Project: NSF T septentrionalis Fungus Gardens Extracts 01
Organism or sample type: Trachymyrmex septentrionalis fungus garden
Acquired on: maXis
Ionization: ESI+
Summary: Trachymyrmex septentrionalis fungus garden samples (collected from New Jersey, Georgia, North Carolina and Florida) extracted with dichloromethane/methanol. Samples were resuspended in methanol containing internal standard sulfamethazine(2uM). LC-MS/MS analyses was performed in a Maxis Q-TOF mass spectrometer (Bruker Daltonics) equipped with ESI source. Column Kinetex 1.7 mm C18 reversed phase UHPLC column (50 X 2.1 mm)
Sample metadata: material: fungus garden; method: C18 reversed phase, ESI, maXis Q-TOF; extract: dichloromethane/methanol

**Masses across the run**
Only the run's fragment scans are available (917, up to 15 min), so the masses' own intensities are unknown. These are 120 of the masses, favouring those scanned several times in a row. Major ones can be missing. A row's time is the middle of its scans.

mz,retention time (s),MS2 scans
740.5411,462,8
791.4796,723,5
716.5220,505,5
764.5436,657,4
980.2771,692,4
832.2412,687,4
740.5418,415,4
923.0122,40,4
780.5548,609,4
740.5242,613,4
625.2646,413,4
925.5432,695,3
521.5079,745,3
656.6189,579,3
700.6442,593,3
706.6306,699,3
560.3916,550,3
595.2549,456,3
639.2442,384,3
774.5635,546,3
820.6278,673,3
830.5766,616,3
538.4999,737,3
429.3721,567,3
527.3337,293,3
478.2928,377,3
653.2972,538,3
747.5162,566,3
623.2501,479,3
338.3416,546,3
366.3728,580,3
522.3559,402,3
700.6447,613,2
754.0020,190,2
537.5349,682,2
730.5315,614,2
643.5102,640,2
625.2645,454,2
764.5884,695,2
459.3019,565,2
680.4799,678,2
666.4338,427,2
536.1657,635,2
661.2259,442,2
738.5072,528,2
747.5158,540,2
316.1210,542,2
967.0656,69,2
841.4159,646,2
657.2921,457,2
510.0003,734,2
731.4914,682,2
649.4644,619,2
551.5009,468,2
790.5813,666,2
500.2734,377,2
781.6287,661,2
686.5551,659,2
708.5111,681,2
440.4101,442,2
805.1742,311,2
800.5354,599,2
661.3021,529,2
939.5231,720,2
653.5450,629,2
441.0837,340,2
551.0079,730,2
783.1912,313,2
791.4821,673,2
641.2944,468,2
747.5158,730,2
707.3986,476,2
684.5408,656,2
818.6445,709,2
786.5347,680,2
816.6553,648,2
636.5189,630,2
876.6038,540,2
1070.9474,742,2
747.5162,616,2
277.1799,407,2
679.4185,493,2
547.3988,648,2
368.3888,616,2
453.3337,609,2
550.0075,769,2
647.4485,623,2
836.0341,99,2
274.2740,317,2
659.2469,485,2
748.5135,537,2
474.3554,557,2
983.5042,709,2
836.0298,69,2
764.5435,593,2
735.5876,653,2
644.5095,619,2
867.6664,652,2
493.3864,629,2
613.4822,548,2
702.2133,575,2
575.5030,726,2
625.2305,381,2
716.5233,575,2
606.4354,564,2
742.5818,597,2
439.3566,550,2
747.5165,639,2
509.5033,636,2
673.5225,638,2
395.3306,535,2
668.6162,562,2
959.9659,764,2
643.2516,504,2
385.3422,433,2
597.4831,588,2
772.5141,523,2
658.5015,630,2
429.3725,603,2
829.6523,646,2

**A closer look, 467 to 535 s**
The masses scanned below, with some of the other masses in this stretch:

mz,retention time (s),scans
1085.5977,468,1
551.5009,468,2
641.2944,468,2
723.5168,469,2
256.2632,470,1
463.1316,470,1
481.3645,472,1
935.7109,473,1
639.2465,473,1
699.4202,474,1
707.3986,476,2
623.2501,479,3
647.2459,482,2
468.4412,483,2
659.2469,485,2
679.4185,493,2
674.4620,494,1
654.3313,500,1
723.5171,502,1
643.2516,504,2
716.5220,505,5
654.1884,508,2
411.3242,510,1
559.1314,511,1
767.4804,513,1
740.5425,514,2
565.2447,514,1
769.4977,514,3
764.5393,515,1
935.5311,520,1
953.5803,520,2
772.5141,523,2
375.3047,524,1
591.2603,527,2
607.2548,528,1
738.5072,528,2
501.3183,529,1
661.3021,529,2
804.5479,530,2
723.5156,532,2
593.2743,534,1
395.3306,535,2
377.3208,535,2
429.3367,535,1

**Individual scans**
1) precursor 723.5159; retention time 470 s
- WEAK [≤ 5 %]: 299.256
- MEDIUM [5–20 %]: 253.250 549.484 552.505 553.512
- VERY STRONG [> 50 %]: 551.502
C38H76O10P+; most likely C38H75O10P as [M+H]+. No structure assigned. (p = 1.00).
Fragment ions: 551.502 = C35H67O4+

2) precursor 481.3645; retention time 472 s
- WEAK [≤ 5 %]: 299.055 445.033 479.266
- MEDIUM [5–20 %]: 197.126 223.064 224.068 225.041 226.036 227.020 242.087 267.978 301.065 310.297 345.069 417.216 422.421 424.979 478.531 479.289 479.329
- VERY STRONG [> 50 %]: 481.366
Best ion formula, uncertain: C30H50NaO3+. Another ion of the same compound would help confirm this.

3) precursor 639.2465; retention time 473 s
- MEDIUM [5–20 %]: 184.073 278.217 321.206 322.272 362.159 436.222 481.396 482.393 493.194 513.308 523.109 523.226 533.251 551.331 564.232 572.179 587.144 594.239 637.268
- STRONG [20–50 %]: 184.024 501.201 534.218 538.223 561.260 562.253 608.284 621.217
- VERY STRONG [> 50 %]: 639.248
Best formula C35H37F3N2O4S as [M+H]+; not identified further.
Fragment ions: 639.248 = C35H38F3N2O4S+ (precursor); 621.217 = C35H34F3NO4S+•; 564.232 = C34H35F3O2S+•; 184.024 = C5H8F2NO2S+

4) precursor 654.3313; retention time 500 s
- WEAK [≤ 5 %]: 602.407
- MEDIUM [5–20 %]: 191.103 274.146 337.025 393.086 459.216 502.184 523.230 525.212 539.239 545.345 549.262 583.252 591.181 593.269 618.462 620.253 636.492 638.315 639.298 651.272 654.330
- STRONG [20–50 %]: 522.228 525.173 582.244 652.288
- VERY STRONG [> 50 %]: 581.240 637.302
Best ion formula, uncertain: C33H54NO8P2+. This spectrum alone may not be enough to confirm it. (p = 0.69).
Structure candidates for C33H50O8P2 [M+NH4]+, most likely first: CC(C)(C)c1ccc(OP2(=O)OCC3(CO2)COP(=O)(Oc2ccc(C(C)(C)C)cc2C(C)(C)C)OC3)c(C(C)(C)C)c1: 34%; not listed: 66%
Fragment ions: 654.330 = C33H54NO8P2+ (precursor); 638.315 = C33H52O8P2+•; 637.302 = C33H51O8P2+ (NH3 lost); 581.240 = C29H43O8P2+ (C4H11N lost); 522.228 = C27H40O6P2+•; 393.086 = C15H23O8P2+

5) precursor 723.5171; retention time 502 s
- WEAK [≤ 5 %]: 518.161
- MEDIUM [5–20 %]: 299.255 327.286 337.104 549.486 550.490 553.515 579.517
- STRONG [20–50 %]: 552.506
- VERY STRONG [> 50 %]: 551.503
Best ion formula, uncertain: C38H76O10P+.
Fragment ions: 551.503 = C35H67O4+; 549.486 = C35H65O4+; 337.104 = C13H22O8P+

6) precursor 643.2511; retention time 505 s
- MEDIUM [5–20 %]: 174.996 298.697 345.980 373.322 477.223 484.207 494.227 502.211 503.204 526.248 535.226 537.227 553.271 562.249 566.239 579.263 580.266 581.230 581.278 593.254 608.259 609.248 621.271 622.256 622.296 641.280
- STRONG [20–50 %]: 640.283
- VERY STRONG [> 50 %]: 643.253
Best ion formula, uncertain: C36H36N4NaO6+. Another ion of the same compound would help confirm this.

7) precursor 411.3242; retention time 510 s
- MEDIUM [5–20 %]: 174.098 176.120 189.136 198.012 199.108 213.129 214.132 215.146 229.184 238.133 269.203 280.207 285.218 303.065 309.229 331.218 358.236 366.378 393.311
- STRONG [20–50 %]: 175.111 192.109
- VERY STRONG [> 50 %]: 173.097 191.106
The ion is C28H43O2+. A better scan would help confirm this. (p = 0.97).
Fragment ions: 191.106 = C12H15O2+; 176.120 = C12H16O+•; 175.111 = C12H15O+; 173.097 = C12H13O+

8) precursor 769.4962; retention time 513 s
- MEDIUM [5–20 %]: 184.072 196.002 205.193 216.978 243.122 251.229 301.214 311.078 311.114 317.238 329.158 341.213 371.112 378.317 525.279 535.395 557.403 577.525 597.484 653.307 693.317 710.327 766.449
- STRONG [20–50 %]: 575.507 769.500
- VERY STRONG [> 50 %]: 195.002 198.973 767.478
Best ion formula, uncertain: C40H75NaO10P+.

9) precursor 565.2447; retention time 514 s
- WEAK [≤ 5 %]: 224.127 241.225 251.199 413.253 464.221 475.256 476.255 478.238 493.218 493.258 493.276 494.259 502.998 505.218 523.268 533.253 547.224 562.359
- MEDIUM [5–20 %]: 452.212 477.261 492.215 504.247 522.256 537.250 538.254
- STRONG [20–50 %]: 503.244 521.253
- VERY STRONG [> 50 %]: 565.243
Mass differences fit CO to 537.250, CO2 to 521.253.

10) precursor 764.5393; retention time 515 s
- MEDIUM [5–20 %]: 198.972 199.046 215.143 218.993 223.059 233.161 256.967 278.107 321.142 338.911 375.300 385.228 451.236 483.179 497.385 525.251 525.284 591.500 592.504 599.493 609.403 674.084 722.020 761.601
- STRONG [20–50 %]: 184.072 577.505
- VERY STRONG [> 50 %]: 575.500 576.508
Best ion formula, uncertain: C40H79NO10P+.

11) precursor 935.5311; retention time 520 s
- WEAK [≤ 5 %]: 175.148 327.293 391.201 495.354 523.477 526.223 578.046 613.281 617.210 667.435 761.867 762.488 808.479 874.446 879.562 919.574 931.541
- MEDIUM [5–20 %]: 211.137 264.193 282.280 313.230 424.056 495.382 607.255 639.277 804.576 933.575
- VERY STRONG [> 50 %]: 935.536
Best ion formula, uncertain: C48H80NaO16+. Another ion of the same compound would help confirm this.

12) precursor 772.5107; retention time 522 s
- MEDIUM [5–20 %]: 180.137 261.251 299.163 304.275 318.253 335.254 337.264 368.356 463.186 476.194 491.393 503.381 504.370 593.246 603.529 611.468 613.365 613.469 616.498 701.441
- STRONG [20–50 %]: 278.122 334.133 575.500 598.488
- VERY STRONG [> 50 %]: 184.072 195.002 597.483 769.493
Probably PS 35:3, C41H74NO10P, as [M+H]+. (p = 0.74).
Fragment ions: 616.498 = C39H69O3P+•; 611.468 = C39H63O5+; 597.483 = C32H70O7P+; 504.370 = C30H50NO5+; 491.393 = C27H55O7+; 334.133 = C18H23O4P+•; 184.072 = C5H15NO4P+

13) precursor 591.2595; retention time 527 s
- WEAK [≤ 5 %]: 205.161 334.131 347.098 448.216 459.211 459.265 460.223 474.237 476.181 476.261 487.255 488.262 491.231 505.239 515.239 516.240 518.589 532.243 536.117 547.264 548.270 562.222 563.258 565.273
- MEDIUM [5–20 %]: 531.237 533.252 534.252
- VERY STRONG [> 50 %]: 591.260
Mass differences fit C2H4O2 to 531.237. Formula candidates: C30H38F3N4O3S+, score 0.11.

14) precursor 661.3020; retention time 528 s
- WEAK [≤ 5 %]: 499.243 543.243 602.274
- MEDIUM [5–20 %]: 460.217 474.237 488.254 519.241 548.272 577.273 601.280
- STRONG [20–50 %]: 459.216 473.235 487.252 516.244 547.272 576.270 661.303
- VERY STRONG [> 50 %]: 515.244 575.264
Mass differences fit C2H4O2 to 601.280, C6H10O4 to 515.244.

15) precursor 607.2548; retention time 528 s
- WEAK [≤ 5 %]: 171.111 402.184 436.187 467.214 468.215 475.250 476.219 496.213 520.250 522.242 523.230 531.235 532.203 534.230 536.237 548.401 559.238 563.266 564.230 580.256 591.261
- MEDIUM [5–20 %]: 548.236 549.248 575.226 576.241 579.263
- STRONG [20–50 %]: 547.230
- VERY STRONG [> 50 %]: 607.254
Best ion formula, uncertain: C35H35N4O6+. This spectrum alone may not be enough to confirm it.

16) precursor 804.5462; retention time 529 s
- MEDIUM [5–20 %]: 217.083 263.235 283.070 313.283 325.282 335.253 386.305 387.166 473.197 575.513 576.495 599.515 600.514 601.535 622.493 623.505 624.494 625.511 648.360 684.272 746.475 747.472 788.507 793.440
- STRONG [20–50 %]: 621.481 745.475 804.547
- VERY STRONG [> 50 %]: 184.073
Best ion formula, uncertain: C44H80NNaO8P+. A better scan would help confirm this. (p = 0.71).
Fragment ions: 804.547 = C44H80NNaO8P+ (precursor); 746.475 = C40H70NNaO8P+ (C4H10 lost); 745.475 = C41H71NaO8P+ (C3H9N lost); 648.360 = C33H56NNaO8P+; 623.505 = C41H67O4+; 601.535 = C43H69O+; 600.514 = C42H66NO+; 576.495 = C34H67NNaO4+; 386.305 = C25H40NO2+; 283.070 = C11H17NaO5P+; 263.235 = C16H32NaO+

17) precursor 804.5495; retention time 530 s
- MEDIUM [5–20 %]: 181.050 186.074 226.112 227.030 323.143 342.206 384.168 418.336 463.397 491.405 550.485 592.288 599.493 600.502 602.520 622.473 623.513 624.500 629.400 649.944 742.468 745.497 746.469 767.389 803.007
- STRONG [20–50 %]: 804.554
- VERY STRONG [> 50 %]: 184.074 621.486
PC 38:7, C46H78NO8P, [M+H]+; phosphatidylcholine by its class-specific fragments.
Fragment ions: 804.554 = C46H79NO8P+ (precursor); 624.500 = C40H66NO4+; 623.513 = C38H72O4P+; 550.485 = C34H64NO4+; 342.206 = C21H28NO3+; 323.143 = C24H19O+; 184.074 = C5H15NO4P+

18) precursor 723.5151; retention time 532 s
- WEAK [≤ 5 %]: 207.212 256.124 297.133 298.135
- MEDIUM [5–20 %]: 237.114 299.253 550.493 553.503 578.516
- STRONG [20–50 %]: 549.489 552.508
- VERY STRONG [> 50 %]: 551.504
C38H76O10P+; most likely C38H75O10P as [M+H]+. No structure assigned. (p = 0.92). Likely class: Glycerophospholipids.
Fragment ions: 551.504 = C35H67O4+; 549.489 = C35H65O4+; 297.133 = C15H21O6+

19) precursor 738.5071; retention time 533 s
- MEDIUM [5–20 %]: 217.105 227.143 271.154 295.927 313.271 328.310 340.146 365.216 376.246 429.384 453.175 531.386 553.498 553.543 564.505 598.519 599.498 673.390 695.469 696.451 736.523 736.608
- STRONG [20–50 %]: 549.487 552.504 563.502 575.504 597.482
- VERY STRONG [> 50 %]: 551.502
C41H73NO8P+; most likely C41H72NO8P as [M+H]+. No structure assigned. (p = 0.74). Likely class: Glycerophospholipids.
Fragment ions: 598.519 = C39H68NO3+; 575.504 = C37H67O4+; 563.502 = C36H67O4+; 553.498 = C38H65O2+; 551.502 = C35H67O4+; 549.487 = C35H65O4+; 376.246 = C22H34NO4+; 271.154 = C14H23O5+; 227.143 = C16H19O+

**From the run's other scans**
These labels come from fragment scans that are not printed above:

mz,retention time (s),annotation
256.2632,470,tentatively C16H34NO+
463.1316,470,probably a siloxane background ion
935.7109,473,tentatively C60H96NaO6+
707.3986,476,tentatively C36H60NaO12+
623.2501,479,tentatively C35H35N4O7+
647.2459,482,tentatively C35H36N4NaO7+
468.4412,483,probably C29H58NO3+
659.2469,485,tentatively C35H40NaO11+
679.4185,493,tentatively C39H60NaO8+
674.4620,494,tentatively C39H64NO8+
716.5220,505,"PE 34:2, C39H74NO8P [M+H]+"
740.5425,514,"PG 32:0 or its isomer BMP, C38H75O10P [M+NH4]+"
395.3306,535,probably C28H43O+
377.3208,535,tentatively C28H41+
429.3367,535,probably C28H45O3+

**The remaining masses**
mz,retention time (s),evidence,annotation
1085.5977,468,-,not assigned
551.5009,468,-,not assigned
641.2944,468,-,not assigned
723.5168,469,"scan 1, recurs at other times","probably C38H75O10P [M+H]+ (perhaps background, or a peak's tail)"
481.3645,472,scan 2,tentatively C30H50NaO3+
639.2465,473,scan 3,probably C35H37F3N2O4S [M+H]+
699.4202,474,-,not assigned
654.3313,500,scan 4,tentatively C33H54NO8P2+
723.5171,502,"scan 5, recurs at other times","tentatively C38H76O10P+ (perhaps background, or a peak's tail)"
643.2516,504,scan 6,tentatively C36H36N4NaO6+
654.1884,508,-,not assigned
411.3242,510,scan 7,probably C28H43O2+
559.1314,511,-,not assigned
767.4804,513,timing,probably [M+2Na-H]+ of the molecule that gives 740.5425 (PG 32:0 or its isomer BMP)
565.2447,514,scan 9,not assigned
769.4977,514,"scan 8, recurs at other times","tentatively C40H75NaO10P+ (perhaps background, or a peak's tail)"
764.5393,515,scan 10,tentatively C40H79NO10P+
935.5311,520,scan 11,tentatively C48H80NaO16+
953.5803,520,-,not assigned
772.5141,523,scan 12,"likely PS 35:3, C41H74NO10P [M+H]+"
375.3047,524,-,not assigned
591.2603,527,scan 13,not assigned
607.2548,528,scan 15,tentatively C35H35N4O6+
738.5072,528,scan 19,probably C41H72NO8P [M+H]+
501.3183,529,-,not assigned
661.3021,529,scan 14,not assigned
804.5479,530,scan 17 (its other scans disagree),"PC 38:7, C46H78NO8P [M+H]+"
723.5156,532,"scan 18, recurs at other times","probably C38H75O10P [M+H]+ (perhaps background, or a peak's tail)"
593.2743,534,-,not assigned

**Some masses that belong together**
- At 514 s, 2 masses probably come from one molecule, PG 32:0 or its isomer BMP (C38H75O10P): 740.5425 [M+NH4]+ and 767.4804 [M+2Na-H]+.